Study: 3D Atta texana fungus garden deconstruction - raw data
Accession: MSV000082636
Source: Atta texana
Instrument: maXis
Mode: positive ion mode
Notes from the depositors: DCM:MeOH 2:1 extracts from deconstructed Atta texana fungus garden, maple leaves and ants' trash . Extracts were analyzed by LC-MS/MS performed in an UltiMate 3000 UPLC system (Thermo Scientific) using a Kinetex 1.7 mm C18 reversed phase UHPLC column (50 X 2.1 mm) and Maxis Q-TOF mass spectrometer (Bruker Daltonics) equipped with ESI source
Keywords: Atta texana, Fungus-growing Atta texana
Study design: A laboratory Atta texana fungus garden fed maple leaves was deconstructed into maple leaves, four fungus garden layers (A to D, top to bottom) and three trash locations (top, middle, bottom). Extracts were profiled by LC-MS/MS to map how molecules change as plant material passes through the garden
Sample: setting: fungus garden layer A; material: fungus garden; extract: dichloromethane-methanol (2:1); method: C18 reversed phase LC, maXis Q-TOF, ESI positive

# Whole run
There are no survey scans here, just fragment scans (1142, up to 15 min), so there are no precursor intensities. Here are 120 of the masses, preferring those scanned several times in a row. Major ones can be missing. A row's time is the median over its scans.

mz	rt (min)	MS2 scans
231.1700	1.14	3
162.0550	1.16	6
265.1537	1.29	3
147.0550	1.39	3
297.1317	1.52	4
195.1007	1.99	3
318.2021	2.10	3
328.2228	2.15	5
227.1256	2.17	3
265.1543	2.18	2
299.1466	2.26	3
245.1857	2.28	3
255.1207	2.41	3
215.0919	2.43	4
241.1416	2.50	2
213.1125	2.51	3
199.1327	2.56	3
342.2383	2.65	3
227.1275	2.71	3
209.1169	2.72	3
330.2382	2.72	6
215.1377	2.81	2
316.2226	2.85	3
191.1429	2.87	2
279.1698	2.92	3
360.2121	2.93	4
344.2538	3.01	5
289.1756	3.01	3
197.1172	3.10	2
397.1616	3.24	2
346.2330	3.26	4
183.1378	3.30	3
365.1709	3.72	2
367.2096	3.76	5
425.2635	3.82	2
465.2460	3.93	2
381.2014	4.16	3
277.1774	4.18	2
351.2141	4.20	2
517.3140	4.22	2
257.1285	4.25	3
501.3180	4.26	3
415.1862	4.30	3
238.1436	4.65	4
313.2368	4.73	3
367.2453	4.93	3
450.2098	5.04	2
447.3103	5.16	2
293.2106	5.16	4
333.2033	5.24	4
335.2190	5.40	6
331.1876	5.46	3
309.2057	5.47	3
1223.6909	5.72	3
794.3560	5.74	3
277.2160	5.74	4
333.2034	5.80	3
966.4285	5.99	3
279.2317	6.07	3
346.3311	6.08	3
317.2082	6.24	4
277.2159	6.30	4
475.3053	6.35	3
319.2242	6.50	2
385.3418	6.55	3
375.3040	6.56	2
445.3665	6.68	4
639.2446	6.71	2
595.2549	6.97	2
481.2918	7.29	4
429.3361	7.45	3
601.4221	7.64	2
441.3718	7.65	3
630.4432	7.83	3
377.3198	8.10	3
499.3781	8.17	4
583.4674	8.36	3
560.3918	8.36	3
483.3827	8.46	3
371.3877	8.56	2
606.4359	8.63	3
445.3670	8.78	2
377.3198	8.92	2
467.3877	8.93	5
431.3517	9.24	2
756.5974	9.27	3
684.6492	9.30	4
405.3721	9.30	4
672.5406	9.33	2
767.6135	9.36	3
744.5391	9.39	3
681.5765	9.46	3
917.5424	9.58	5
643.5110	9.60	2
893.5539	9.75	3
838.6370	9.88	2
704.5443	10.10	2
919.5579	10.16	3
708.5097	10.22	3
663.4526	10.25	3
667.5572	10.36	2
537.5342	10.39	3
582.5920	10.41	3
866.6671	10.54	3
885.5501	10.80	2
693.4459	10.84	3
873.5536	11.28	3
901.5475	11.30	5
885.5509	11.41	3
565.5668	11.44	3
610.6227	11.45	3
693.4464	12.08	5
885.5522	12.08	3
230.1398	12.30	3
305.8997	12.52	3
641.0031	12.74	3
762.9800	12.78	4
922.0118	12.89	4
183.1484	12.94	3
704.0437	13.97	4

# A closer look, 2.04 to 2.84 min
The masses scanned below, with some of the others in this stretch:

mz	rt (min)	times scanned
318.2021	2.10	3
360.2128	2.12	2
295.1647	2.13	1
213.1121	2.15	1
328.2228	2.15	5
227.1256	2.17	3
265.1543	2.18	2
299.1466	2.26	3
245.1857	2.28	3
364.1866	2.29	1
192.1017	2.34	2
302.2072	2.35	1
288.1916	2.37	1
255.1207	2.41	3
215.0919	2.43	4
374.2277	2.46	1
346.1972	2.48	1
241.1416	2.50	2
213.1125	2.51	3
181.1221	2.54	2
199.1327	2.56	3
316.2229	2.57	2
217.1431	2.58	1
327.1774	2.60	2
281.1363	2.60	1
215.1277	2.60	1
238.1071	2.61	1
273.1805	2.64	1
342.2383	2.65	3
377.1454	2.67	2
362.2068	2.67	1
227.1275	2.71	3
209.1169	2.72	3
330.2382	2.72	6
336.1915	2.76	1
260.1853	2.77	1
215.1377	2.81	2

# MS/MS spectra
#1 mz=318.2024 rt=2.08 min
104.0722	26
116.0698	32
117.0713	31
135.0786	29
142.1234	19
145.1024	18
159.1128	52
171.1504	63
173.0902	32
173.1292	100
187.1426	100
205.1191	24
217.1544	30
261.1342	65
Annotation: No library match. No formula scored well. By mass alone: 159.1128 C7H15N2O2+, 116.0698 C5H10NO2+.

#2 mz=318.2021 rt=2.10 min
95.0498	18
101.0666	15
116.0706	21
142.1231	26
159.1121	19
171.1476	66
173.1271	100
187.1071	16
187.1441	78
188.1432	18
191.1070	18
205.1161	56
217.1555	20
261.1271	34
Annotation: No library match. No formula scored well. By mass alone: 142.1231 C8H16NO+, 116.0706 C5H10NO2+, 95.0498 C6H7O+.

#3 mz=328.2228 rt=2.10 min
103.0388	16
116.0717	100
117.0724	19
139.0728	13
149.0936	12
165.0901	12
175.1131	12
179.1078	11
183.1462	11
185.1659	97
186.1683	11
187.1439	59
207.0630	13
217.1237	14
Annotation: C16H30N3O4+; most likely C16H29N3O4 as [M+H]+. No structure assigned.

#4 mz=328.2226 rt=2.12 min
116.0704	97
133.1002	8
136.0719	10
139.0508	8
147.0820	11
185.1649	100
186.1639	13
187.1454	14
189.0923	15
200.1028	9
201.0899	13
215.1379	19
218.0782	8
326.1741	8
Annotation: C16H30N3O4+; most likely C16H29N3O4 as [M+H]+. No structure assigned. Class: Carboxylic acids and derivatives.
Peaks: m/z 215.1379 C10H19N2O3+; m/z 200.1028 C8H14N3O3+; m/z 185.1649 C10H21N2O+; m/z 139.0508 C6H7N2O2+; m/z 136.0719 C3H10N3O3+; m/z 116.0704 C5H10NO2+
Structure candidates for C16H29N3O4 [M+H]+, most likely first: Ile-Val-Pro, CCC(C)C(N)C(=O)NC(C(=O)N1CCCC1C(=O)O)C(C)C 20%; Leu-Val-Pro, CC(C)CC(N)C(=O)NC(C(=O)N1CCCC1C(=O)O)C(C)C 13%; Val-Ile-Pro, CCC(C)C(NC(=O)C(N)C(C)C)C(=O)N1CCCC1C(=O)O 10%; Val-Leu-Pro, CC(C)CC(NC(=O)C(N)C(C)C)C(=O)N1CCCC1C(=O)O 8%; something else 49%

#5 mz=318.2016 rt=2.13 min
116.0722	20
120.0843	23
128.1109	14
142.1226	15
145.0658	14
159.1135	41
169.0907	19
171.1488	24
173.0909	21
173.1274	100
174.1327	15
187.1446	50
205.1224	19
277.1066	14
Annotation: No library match. No formula scored well. By mass alone: 142.1226 C8H16NO+.

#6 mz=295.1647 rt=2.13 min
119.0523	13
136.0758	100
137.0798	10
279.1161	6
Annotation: C15H23N2O4+; most likely C15H22N2O4 as [M+H]+. No structure assigned.
Peaks: m/z 136.0758 C8H10NO+

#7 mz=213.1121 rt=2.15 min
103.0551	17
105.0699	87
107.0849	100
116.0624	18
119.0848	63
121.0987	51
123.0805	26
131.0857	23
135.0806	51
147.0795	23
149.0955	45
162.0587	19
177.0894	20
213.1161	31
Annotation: Composition C11H17O4+; not identified further.
Peaks: m/z 149.0955 C10H13O+ (CH2O2 + H2O lost); m/z 147.0795 C10H11O+; m/z 135.0806 C9H11O+ (C2H6O3 lost); m/z 131.0857 C10H11+; m/z 123.0805 C8H11O+ (C3H6O3 lost); m/z 119.0848 C9H11+ (C2H6O4 lost); m/z 116.0624 C9H8+•; m/z 107.0849 C8H11+; m/z 105.0699 C8H9+; m/z 103.0551 C8H7+

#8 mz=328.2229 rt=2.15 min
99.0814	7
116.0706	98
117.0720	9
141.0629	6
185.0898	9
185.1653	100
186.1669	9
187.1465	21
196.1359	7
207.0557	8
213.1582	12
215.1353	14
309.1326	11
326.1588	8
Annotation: C16H30N3O4+; most likely C16H29N3O4 as [M+H]+. No structure assigned.
Peaks: m/z 185.1653 C10H21N2O+; m/z 116.0706 C5H10NO2+
Structure candidates for C16H29N3O4 [M+H]+, most likely first: Ile-Val-Pro, CCC(C)C(N)C(=O)NC(C(=O)N1CCCC1C(=O)O)C(C)C 29%; Leu-Val-Pro, CC(C)CC(N)C(=O)NC(C(=O)N1CCCC1C(=O)O)C(C)C 14%; Val-Ile-Pro, CCC(C)C(NC(=O)C(N)C(C)C)C(=O)N1CCCC1C(=O)O 10%; Val-Leu-Pro, CC(C)CC(NC(=O)C(N)C(C)C)C(=O)N1CCCC1C(=O)O 7%; something else 40%

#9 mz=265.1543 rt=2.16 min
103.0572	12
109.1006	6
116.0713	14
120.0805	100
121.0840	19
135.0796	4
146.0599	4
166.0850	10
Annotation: C14H21N2O3+; most likely C14H20N2O3 as [M+H]+. No structure assigned. A better scan would help confirm this.
Peaks: m/z 146.0599 C9H8NO+; m/z 135.0796 C9H11O+; m/z 120.0805 C8H10N+; m/z 116.0713 C5H10NO2+; m/z 109.1006 C8H13+

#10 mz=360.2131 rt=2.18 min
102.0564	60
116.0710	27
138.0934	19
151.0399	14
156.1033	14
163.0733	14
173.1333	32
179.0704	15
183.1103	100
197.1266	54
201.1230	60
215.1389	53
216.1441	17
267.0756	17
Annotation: Ion formula probably C16H30N3O6+. A better scan would help confirm this.

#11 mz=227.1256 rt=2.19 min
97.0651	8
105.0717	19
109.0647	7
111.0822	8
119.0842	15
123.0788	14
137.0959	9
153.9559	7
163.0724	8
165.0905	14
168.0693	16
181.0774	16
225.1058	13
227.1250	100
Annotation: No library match. No formula scored well.

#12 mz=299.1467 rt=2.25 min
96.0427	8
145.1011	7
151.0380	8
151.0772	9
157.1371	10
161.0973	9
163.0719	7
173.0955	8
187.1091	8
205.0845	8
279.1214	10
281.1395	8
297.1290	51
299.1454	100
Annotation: Ion formula probably C13H24NaO6+. A better scan would help confirm this.

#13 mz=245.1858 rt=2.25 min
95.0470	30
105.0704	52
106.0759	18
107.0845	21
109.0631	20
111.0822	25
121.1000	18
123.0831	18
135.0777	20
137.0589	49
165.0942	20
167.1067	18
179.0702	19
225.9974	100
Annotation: Ion formula probably C12H25N2O3+. Some main peaks are unassigned, so the spectrum may be mixed.

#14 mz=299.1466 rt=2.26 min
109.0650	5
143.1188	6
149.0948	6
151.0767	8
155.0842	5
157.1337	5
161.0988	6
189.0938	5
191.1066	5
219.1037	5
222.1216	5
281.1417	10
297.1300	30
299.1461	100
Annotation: Ion formula probably C13H24NaO6+. A better scan would help confirm this.

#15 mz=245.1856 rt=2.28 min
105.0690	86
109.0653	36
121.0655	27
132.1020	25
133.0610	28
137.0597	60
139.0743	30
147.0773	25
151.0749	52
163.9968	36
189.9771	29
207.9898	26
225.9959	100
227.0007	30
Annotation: Ion formula probably C12H25N2O3+. This spectrum alone may not be enough to confirm it. Some main peaks are unassigned, so the spectrum may be mixed.

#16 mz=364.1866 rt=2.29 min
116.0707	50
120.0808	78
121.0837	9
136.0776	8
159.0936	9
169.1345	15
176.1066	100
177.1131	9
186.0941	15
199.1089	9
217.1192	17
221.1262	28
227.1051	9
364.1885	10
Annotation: C18H26N3O5+; most likely C18H25N3O5 as [M+H]+. No structure assigned. Class: Carboxylic acids and derivatives.
Peaks: m/z 364.1885 C18H26N3O5+ (precursor); m/z 217.1192 C9H17N2O4+; m/z 176.1066 C11H14NO+; m/z 120.0808 C8H10N+; m/z 116.0707 C5H10NO2+
Structure candidates for C18H25N3O5 [M+H]+, most likely first: Phe-Thr-Pro, CC(O)C(NC(=O)C(N)Cc1ccccc1)C(=O)N1CCCC1C(=O)O 53%; Thr-Phe-Pro, CC(O)C(N)C(=O)NC(Cc1ccccc1)C(=O)N1CCCC1C(=O)O 11%; something else 36%

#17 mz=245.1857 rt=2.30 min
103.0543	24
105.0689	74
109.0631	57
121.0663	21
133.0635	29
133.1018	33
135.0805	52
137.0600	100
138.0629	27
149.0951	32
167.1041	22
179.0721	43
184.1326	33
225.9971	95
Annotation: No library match. No formula scored well.

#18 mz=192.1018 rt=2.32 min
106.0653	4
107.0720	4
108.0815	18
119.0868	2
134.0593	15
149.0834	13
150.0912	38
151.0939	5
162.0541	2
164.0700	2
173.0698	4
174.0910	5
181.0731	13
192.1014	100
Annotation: Composition C11H14NO2+; not identified further. Class: Pyridines and derivatives.
Peaks: m/z 192.1014 C11H14NO2+ (precursor); m/z 174.0910 C11H12NO+ (H2O lost); m/z 164.0700 C9H10NO2+ (C2H4 lost); m/z 162.0541 C9H8NO2+ (C2H6 lost); m/z 150.0912 C9H12NO+ (C2H2O lost); m/z 149.0834 C9H11NO+•; m/z 134.0593 C8H8NO+ (C3H6O lost); m/z 108.0815 C7H10N+ (C4H4O2 lost); m/z 106.0653 C7H8N+ (C4H6O2 lost)

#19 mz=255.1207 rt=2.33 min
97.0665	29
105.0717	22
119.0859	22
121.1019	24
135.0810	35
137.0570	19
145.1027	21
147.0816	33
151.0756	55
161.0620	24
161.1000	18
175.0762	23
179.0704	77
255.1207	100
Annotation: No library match. No formula scored well. By mass alone: 119.0859 C9H11+.

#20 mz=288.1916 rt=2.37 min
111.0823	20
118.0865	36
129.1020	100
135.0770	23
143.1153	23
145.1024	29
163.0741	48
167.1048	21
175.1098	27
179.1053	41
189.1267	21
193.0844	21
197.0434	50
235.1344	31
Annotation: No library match. No formula scored well. By mass alone: 118.0865 C5H12NO2+.

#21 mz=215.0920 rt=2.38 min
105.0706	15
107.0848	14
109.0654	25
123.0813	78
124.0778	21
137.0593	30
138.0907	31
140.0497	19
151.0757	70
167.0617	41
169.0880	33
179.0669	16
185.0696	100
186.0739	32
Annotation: Ion formula probably C10H15O5+. This ion alone may not settle the call.

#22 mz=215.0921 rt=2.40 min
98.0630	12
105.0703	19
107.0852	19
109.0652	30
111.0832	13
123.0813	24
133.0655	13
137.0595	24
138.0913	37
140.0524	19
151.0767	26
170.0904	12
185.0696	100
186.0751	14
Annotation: Ion formula probably C10H15O5+. This ion alone may not settle the call. Some main peaks are unassigned, so the spectrum may be mixed.

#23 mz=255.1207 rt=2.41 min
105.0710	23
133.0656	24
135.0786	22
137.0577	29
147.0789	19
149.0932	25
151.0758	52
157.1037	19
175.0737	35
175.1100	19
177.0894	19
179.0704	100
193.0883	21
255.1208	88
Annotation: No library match. No formula scored well.

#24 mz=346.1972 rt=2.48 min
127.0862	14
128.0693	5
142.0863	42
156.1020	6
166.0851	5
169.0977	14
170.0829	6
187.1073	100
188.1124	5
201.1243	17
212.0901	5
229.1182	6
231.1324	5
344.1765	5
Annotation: C15H28N3O6+; most likely C15H27N3O6 as [M+H]+. No structure assigned.
Peaks: m/z 229.1182 C10H17N2O4+; m/z 187.1073 C8H15N2O3+; m/z 169.0977 C8H13N2O2+; m/z 156.1020 C8H14NO2+; m/z 142.0863 C7H12NO2+; m/z 127.0862 C6H11N2O+
Structure candidates for C15H27N3O6 [M+H]+, most likely first: Asp-Val-Leu, CC(C)CC(NC(=O)C(NC(=O)C(N)CC(=O)O)C(C)C)C(=O)O 17%; Asp-Val-Ile, CCC(C)C(NC(=O)C(NC(=O)C(N)CC(=O)O)C(C)C)C(=O)O 8%; something else 75%

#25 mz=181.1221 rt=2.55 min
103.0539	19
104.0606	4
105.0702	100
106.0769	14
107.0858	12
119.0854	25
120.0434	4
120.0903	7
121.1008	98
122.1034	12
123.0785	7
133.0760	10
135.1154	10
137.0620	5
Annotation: Composition C11H17O2+; not identified further.
Peaks: m/z 121.1008 C9H13+ (C2H4O2 lost); m/z 119.0854 C9H11+ (C2H6O2 lost); m/z 107.0858 C8H11+ (C3H6O2 lost); m/z 106.0769 C8H10+•; m/z 105.0702 C8H9+ (C3H8O2 lost); m/z 103.0539 C8H7+

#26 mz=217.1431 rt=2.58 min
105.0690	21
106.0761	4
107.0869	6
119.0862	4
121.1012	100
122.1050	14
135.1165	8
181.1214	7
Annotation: C11H21O4+; most likely C11H20O4 as [M+H]+. No structure assigned.
Peaks: m/z 181.1214 C11H17O2+ (2 H2O lost); m/z 135.1165 C10H15+; m/z 121.1012 C9H13+; m/z 119.0862 C9H11+; m/z 105.0690 C8H9+

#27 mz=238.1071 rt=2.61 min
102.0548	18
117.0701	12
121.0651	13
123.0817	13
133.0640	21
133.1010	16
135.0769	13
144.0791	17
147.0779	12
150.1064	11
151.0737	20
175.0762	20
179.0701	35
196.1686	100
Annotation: Ion formula probably C12H16NO4+. Some main peaks are unassigned, so the spectrum may be mixed.

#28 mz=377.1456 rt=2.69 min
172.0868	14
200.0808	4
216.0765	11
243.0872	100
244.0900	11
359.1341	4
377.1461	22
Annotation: Neutral formula C17H20N4O6 ([M+H]+); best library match Riboflavin, SMILES Cc1cc2nc3c(=O)[nH]c(=O)nc-3n(CC(O)C(O)C(O)CO)c2cc1C.
Peaks: m/z 377.1461 C17H21N4O6+ (precursor); m/z 359.1341 C17H19N4O5+ (H2O lost); m/z 200.0808 C11H10N3O+; m/z 172.0868 C10H10N3+

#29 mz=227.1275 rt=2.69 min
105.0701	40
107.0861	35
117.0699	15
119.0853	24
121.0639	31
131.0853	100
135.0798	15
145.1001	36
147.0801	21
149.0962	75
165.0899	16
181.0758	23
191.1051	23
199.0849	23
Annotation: [M+H]+ of C12H18O4. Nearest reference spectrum 12-hydroxyjasmonic acid, O=C(O)CC1CCC(=O)C1CC=CCCO; the fit is partial, so an isomer is as likely.
Peaks: m/z 165.0899 C10H13O2+ (C2H6O2 lost); m/z 149.0962 C10H13O+ (C2H6O3 lost); m/z 147.0801 C10H11O+; m/z 131.0853 C10H11+; m/z 121.0639 C8H9O+; m/z 119.0853 C9H11+; m/z 117.0699 C9H9+; m/z 107.0861 C8H11+; m/z 105.0701 C8H9+

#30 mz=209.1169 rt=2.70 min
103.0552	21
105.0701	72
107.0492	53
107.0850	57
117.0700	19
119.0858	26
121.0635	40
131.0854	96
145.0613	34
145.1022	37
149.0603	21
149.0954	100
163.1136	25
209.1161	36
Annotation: Appears at about the same time as scan 29, and together they fit one molecule, C12H18O4, as [M+H]+ there and [M+H-H2O]+ here. So this ion is probably C12H17O3+.
Peaks: m/z 209.1161 C12H17O3+ (precursor); m/z 149.0954 C10H13O+ (C2H4O2 lost); m/z 149.0603 C9H9O2+ (C3H8O lost); m/z 131.0854 C10H11+ (C2H6O3 lost); m/z 119.0858 C9H11+ (C3H6O3 lost); m/z 117.0700 C9H9+ (C3H8O3 lost); m/z 107.0850 C8H11+; m/z 107.0492 C7H7O+; m/z 105.0701 C8H9+

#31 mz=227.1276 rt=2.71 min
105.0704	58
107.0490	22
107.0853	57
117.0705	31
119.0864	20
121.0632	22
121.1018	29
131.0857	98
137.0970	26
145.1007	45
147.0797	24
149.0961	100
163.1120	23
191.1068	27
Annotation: Level 3: C12H18O4 | [M+H]+ | 12-hydroxyjasmonic acid or isomer | O=C(O)CC1CCC(=O)C1CC=CCCO.
Peaks: m/z 191.1068 C12H15O2+ (2 H2O lost); m/z 163.1120 C11H15O+ (CH2O2 + H2O lost); m/z 149.0961 C10H13O+ (C2H6O3 lost); m/z 147.0797 C10H11O+; m/z 131.0857 C10H11+; m/z 121.1018 C9H13+; m/z 119.0864 C9H11+; m/z 117.0705 C9H9+; m/z 107.0853 C8H11+; m/z 107.0490 C7H7O+; m/z 105.0704 C8H9+

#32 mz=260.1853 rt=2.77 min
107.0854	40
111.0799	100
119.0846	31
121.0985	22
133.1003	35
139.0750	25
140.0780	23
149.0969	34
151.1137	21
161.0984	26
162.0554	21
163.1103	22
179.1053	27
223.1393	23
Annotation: Composition C13H26NO4+; not identified further. Some main peaks are unassigned, so the spectrum may be mixed.

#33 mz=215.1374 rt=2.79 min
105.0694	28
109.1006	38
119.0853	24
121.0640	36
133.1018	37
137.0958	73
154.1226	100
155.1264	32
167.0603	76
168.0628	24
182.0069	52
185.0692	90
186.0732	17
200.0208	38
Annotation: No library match. No formula scored well. By mass alone: 154.1226 C9H16NO+, 109.1006 C8H13+.

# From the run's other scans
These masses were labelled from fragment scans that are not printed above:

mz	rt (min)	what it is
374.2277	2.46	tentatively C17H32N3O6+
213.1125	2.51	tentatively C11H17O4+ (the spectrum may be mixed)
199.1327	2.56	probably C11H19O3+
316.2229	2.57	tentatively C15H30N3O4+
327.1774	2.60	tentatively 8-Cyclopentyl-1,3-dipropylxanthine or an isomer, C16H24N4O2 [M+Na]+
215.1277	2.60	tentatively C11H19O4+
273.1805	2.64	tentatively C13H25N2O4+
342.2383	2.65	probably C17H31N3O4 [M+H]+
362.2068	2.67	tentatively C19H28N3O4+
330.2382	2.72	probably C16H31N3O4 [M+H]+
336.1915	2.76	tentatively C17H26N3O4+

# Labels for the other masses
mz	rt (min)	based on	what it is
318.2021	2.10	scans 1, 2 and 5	not assigned
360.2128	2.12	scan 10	tentatively C16H30N3O6+
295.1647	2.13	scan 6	probably C15H22N2O4 [M+H]+
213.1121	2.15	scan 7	C11H17O4+
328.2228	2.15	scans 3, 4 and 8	probably C16H29N3O4 [M+H]+
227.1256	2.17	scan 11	not assigned
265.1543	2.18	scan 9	probably C14H20N2O3 [M+H]+
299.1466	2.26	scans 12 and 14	tentatively C13H24NaO6+
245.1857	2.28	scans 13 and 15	tentatively C12H25N2O3+ (the spectrum may be mixed)
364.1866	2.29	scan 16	probably C18H25N3O5 [M+H]+
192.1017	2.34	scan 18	C11H14NO2+
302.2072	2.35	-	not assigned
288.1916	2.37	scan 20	not assigned
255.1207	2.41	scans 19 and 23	not assigned
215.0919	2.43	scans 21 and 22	tentatively C10H15O5+
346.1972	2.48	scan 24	probably C15H27N3O6 [M+H]+
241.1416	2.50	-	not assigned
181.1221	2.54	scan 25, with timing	probably [M+H-2H2O]+ of the molecule that gives 217.1431 (C11H20O4)
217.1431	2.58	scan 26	probably C11H20O4 [M+H]+
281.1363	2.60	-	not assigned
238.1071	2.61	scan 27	tentatively C12H16NO4+ (the spectrum may be mixed)
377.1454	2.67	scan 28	putatively Riboflavin, C17H20N4O6 [M+H]+
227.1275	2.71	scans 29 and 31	tentatively 12-hydroxyjasmonic acid or an isomer, C12H18O4 [M+H]+
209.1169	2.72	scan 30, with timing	probably [M+H-H2O]+ of the molecule that gives 227.1275 (tentatively 12-hydroxyjasmonic acid or an isomer)
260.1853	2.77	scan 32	probably C13H26NO4+ (the spectrum may be mixed)
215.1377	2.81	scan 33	not assigned

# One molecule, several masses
- At 2.58 min, 2 masses probably come from one molecule, C11H20O4: 217.1431 [M+H]+ and 181.1221 [M+H-2H2O]+.
- At 2.71 min, 2 masses probably come from one molecule, tentatively 12-hydroxyjasmonic acid or an isomer (C12H18O4): 227.1275 [M+H]+ and 209.1169 [M+H-H2O]+.